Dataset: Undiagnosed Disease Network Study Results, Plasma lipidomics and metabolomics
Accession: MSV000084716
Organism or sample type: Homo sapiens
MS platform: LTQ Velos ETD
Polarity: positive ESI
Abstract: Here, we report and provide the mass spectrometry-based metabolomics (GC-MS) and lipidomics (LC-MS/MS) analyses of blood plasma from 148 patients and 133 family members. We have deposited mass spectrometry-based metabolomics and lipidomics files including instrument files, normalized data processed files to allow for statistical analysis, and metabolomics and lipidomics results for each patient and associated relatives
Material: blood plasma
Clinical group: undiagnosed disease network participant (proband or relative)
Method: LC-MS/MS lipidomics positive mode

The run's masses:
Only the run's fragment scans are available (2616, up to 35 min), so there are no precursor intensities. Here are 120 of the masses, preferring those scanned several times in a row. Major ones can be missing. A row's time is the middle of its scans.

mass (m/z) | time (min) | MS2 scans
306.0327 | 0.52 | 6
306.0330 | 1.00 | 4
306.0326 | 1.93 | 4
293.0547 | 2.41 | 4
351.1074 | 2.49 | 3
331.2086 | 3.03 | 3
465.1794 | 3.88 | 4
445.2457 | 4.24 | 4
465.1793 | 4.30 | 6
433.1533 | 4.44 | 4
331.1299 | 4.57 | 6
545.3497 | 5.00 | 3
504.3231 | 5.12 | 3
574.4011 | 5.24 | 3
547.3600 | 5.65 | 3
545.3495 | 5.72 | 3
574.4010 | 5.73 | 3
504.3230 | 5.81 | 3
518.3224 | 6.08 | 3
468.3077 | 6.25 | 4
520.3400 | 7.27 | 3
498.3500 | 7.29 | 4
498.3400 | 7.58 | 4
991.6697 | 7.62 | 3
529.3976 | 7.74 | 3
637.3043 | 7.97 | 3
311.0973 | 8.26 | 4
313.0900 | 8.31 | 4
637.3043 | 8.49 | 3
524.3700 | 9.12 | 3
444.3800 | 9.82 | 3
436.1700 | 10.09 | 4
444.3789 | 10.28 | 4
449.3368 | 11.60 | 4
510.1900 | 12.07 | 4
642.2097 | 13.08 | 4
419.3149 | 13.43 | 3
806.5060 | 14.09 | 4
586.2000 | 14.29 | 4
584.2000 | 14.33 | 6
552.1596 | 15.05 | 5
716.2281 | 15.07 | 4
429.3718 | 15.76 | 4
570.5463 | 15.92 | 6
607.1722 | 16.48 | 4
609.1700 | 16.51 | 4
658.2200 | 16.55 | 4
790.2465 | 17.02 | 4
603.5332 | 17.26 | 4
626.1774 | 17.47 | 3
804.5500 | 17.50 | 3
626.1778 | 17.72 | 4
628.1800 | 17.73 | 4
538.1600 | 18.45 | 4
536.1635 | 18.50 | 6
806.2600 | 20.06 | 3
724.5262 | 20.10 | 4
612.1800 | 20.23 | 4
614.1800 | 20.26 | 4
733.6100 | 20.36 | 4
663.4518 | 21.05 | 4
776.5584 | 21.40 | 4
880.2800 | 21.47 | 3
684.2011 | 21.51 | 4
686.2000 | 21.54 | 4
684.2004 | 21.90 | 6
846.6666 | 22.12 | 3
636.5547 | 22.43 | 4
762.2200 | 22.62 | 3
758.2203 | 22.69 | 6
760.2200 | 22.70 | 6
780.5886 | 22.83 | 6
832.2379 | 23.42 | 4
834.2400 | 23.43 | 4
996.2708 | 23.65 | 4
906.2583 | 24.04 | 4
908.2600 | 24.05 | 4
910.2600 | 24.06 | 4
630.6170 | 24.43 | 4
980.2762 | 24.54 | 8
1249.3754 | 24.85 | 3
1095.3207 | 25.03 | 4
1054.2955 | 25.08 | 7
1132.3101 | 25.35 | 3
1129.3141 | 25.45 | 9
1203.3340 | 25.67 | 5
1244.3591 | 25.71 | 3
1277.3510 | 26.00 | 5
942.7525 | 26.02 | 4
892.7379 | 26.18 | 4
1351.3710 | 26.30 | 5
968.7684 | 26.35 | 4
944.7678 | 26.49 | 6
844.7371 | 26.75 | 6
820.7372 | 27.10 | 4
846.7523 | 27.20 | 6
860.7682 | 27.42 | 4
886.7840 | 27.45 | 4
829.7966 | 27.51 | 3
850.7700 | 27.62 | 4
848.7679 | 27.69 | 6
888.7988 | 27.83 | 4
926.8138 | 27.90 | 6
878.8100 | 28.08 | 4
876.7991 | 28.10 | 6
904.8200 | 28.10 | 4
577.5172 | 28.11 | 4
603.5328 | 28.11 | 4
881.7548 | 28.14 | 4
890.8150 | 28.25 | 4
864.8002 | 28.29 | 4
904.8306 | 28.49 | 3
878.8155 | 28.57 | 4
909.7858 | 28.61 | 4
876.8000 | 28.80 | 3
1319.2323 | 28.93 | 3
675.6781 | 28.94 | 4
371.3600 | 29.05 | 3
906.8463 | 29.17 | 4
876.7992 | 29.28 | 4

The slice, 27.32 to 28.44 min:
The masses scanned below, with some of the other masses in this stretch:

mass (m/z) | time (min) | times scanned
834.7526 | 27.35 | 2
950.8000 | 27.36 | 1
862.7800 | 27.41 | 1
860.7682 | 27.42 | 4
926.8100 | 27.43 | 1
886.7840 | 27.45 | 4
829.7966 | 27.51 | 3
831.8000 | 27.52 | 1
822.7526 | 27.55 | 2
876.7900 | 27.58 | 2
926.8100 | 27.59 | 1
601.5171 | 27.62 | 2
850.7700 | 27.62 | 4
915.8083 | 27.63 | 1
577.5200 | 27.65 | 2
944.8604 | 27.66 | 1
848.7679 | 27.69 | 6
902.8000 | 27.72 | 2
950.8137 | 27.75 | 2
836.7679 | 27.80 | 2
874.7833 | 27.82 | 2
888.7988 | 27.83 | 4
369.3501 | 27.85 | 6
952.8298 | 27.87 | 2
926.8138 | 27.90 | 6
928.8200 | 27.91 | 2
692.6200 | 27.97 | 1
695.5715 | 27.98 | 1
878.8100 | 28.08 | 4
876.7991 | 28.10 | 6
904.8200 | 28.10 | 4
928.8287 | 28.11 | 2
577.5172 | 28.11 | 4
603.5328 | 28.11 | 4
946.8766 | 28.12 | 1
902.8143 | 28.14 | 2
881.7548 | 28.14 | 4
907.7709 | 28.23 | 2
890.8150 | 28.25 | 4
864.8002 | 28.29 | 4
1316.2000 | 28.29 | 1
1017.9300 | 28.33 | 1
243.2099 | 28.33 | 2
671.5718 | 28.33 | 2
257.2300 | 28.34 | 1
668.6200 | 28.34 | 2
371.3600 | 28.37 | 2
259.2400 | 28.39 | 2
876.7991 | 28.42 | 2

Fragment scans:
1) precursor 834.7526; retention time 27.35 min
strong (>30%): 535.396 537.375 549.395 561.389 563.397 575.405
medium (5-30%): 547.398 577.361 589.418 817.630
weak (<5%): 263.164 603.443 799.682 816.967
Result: Ion formula probably C52H100NO6+. Some main peaks are unassigned, so the spectrum may be mixed.

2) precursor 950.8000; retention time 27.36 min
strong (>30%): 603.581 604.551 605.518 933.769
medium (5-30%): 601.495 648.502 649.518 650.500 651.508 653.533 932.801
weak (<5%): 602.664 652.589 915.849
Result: Ion formula probably C57H108NO9+.

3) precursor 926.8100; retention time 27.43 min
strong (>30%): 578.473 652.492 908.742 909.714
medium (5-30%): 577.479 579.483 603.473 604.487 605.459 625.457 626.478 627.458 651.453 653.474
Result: Ion formula probably C59H106NO6+. What was isolated is the M+2 isotope of that ion.

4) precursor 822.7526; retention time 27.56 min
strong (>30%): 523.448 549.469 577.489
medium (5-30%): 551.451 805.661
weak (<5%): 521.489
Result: Ion formula probably C51H100NO6+. This scan alone may not settle the call. Some main peaks are unassigned, so the spectrum may be mixed.

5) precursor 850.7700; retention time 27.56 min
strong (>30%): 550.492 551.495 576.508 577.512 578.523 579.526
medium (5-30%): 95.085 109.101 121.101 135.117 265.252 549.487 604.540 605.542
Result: Low-mass fragments fit 135.117 C10H15+, 121.101 C9H13+, 109.101 C8H13+, 95.085 C7H11+. Formula: undetermined. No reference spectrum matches.

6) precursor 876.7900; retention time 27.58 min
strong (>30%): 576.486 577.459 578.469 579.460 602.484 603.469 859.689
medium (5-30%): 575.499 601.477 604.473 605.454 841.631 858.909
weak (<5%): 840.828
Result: Ion formula probably C55H104NO6+. What was isolated is the M+2 isotope of that ion.

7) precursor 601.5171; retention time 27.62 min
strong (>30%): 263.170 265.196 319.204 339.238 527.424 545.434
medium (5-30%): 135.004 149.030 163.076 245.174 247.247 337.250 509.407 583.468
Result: Ion formula probably C39H69O4+. This scan alone may not settle the call. Some main peaks are unassigned, so the spectrum may be mixed.

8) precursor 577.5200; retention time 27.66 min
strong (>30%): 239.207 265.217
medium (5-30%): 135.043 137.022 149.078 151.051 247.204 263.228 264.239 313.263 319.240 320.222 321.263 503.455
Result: Ion formula probably C37H69O4+. This scan alone may not settle the call.

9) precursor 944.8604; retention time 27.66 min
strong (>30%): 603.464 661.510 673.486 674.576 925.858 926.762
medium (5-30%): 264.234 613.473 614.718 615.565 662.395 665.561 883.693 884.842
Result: Ion formula probably C60H114NO6+.

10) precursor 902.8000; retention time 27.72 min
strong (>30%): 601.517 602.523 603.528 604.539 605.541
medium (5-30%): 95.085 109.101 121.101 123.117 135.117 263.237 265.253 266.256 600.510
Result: Low-mass fragments fit 135.117 C10H15+, 123.117 C9H15+, 121.101 C9H13+, 109.101 C8H13+, 95.085 C7H11+. Formula: undetermined. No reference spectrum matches.

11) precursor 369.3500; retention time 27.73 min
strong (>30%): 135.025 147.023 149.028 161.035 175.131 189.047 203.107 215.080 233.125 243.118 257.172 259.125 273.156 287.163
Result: Composition C27H45+; not identified further. This scan alone may not settle the call. Some main peaks are unassigned, so the spectrum may be mixed.

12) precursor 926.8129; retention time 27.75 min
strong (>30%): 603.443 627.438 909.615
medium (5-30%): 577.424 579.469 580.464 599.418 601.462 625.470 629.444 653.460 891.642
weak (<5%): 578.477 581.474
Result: Ion formula probably C59H108NO6+. This scan alone may not settle the call. Some main peaks are unassigned, so the spectrum may be mixed.

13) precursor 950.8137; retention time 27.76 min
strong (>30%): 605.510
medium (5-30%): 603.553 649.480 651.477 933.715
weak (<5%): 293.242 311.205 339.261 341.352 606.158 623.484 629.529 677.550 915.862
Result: Ion formula probably C61H108NO6+.

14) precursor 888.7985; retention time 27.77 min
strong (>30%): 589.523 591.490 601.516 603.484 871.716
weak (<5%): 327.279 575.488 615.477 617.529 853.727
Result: Composition C56H106NO6+; not identified further.

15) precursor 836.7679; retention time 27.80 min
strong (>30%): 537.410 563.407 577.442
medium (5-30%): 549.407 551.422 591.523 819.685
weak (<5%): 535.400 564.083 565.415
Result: Composition C52H102NO6+; not identified further. This scan alone may not settle the call. Some main peaks are unassigned, so the spectrum may be mixed.

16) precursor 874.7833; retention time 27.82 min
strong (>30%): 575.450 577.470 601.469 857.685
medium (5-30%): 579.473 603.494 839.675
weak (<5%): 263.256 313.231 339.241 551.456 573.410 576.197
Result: Ion formula probably C55H104NO6+.

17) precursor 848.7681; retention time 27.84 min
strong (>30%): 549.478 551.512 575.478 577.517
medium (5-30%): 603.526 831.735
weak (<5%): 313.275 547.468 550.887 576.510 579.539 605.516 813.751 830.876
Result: Composition C53H102NO6+; not identified further.

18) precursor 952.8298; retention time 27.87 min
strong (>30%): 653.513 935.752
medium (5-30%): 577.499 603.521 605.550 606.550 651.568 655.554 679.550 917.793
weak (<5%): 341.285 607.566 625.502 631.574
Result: Composition C61H110NO6+; not identified further. This scan alone may not settle the call.

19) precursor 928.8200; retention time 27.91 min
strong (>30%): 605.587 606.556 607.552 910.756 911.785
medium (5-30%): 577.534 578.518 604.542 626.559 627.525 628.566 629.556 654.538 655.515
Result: Ion formula probably C59H108NO6+. Estimated probability 0.88. Class: Glycerolipids. What was isolated is the M+2 isotope of that ion.

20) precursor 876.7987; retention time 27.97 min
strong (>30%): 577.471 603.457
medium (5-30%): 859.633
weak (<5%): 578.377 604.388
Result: Composition C55H106NO6+; not identified further. Estimated probability 0.97. Class: Glycerolipids. This scan alone may not settle the call.
Annotated peaks: 577.471: C35H63NO5+•

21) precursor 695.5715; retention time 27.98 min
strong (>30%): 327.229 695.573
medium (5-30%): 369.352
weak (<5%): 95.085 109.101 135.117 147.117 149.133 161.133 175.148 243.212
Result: Probably CE 20:4, C47H76O2, as [M+Na]+. Estimated probability 0.80.
Annotated peaks: 695.573: C47H76NaO2+ (precursor); 369.352: C27H45+; 327.229: C20H32NaO2+

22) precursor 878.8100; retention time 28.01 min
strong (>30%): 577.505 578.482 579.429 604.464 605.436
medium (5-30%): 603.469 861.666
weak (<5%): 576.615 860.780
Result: Ion formula probably C55H106NO6+. What was isolated is the M+2 isotope of that ion.

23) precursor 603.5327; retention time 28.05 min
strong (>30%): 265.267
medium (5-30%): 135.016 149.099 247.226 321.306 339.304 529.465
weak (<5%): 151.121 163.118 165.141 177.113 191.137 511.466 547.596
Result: Composition C39H71O4+; not identified further. This scan alone may not settle the call. Some main peaks are unassigned, so the spectrum may be mixed.

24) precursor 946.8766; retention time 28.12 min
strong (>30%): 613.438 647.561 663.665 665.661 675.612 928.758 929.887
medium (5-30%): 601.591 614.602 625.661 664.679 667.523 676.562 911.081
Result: Ion formula probably C60H116NO6+.

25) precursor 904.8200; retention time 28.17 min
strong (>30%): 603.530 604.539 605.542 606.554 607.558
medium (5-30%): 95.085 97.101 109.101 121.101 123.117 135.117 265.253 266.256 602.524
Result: Composition C57H108NO6+; not identified further. What was isolated is the M+2 isotope of that ion.

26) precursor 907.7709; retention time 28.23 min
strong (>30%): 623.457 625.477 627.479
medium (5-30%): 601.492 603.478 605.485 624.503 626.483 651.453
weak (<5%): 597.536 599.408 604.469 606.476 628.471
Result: Composition C54H103N2O8+; not identified further. This scan alone may not settle the call.

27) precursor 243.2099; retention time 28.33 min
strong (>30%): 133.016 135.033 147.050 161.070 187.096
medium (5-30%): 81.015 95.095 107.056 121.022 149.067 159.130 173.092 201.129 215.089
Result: Composition C18H27+; not identified further. This scan alone may not settle the call. Some main peaks are unassigned, so the spectrum may be mixed.

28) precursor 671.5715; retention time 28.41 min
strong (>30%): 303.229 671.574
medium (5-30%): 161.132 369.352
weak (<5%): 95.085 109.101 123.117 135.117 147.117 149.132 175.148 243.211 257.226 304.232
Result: A weak lead: CE 18:2, C45H76O2, [M+Na]+. Estimated probability 0.58.
Annotated peaks: 671.574: C45H76NaO2+ (precursor); 369.352: C27H45+; 303.229: C18H32NaO2+; 161.132: C12H17+; 147.117: C11H15+

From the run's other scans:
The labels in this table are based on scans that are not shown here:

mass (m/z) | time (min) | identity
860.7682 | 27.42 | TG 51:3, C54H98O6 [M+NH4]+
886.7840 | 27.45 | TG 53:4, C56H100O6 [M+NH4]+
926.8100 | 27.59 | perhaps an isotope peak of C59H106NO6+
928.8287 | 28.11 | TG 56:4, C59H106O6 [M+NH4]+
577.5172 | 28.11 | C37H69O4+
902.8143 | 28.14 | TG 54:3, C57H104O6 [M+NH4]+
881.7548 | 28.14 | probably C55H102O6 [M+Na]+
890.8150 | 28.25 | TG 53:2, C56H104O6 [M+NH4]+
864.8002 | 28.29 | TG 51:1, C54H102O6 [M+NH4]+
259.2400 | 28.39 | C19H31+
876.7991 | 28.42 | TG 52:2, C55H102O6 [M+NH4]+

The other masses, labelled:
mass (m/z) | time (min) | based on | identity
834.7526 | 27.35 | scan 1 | tentatively C52H100NO6+ (the spectrum may be mixed)
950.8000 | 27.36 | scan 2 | tentatively C57H108NO9+
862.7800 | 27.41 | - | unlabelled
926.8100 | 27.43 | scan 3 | perhaps an isotope peak of C59H106NO6+
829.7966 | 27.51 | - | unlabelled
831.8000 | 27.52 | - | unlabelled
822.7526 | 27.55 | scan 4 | tentatively C51H100NO6+ (the spectrum may be mixed)
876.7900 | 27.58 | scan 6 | perhaps an isotope peak of C55H104NO6+
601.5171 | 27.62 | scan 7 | tentatively C39H69O4+ (the spectrum may be mixed)
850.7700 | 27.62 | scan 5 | unlabelled
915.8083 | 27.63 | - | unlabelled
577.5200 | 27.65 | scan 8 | tentatively C37H69O4+
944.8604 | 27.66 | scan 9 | tentatively C60H114NO6+
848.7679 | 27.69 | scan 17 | probably C53H102NO6+
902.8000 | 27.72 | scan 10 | unlabelled
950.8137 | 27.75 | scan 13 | tentatively C61H108NO6+
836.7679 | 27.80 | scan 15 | probably C52H102NO6+ (the spectrum may be mixed)
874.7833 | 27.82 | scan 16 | tentatively C55H104NO6+
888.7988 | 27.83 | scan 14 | probably C56H106NO6+
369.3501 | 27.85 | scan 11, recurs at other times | probably C27H45+ (the spectrum may be mixed) (perhaps background, or a peak's tail)
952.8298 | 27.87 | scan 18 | probably C61H110NO6+
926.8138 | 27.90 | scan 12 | tentatively C59H108NO6+ (the spectrum may be mixed)
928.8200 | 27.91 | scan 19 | perhaps an isotope peak of C59H108NO6+
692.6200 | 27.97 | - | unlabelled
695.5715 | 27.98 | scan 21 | likely CE 20:4, C47H76O2 [M+Na]+
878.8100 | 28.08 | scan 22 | perhaps an isotope peak of C55H106NO6+
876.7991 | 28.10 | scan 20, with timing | probably [M+NH4]+ of the molecule that gives 881.7548 (C55H102O6)
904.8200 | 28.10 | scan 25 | perhaps an isotope peak of C57H108NO6+
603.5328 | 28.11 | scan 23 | probably C39H71O4+ (the spectrum may be mixed)
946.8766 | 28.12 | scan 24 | tentatively C60H116NO6+
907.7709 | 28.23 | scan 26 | probably C54H103N2O8+
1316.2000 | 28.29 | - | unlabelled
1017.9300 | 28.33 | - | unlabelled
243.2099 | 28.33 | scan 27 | probably C18H27+ (the spectrum may be mixed)
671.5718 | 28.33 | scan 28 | tentatively CE 18:2, C45H76O2 [M+Na]+
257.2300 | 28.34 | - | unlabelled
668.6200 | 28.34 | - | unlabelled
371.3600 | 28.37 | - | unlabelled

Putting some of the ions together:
- At 28.14 min, 2 masses probably come from one molecule, C55H102O6: 881.7548 [M+Na]+ and 876.7991 [M+NH4]+.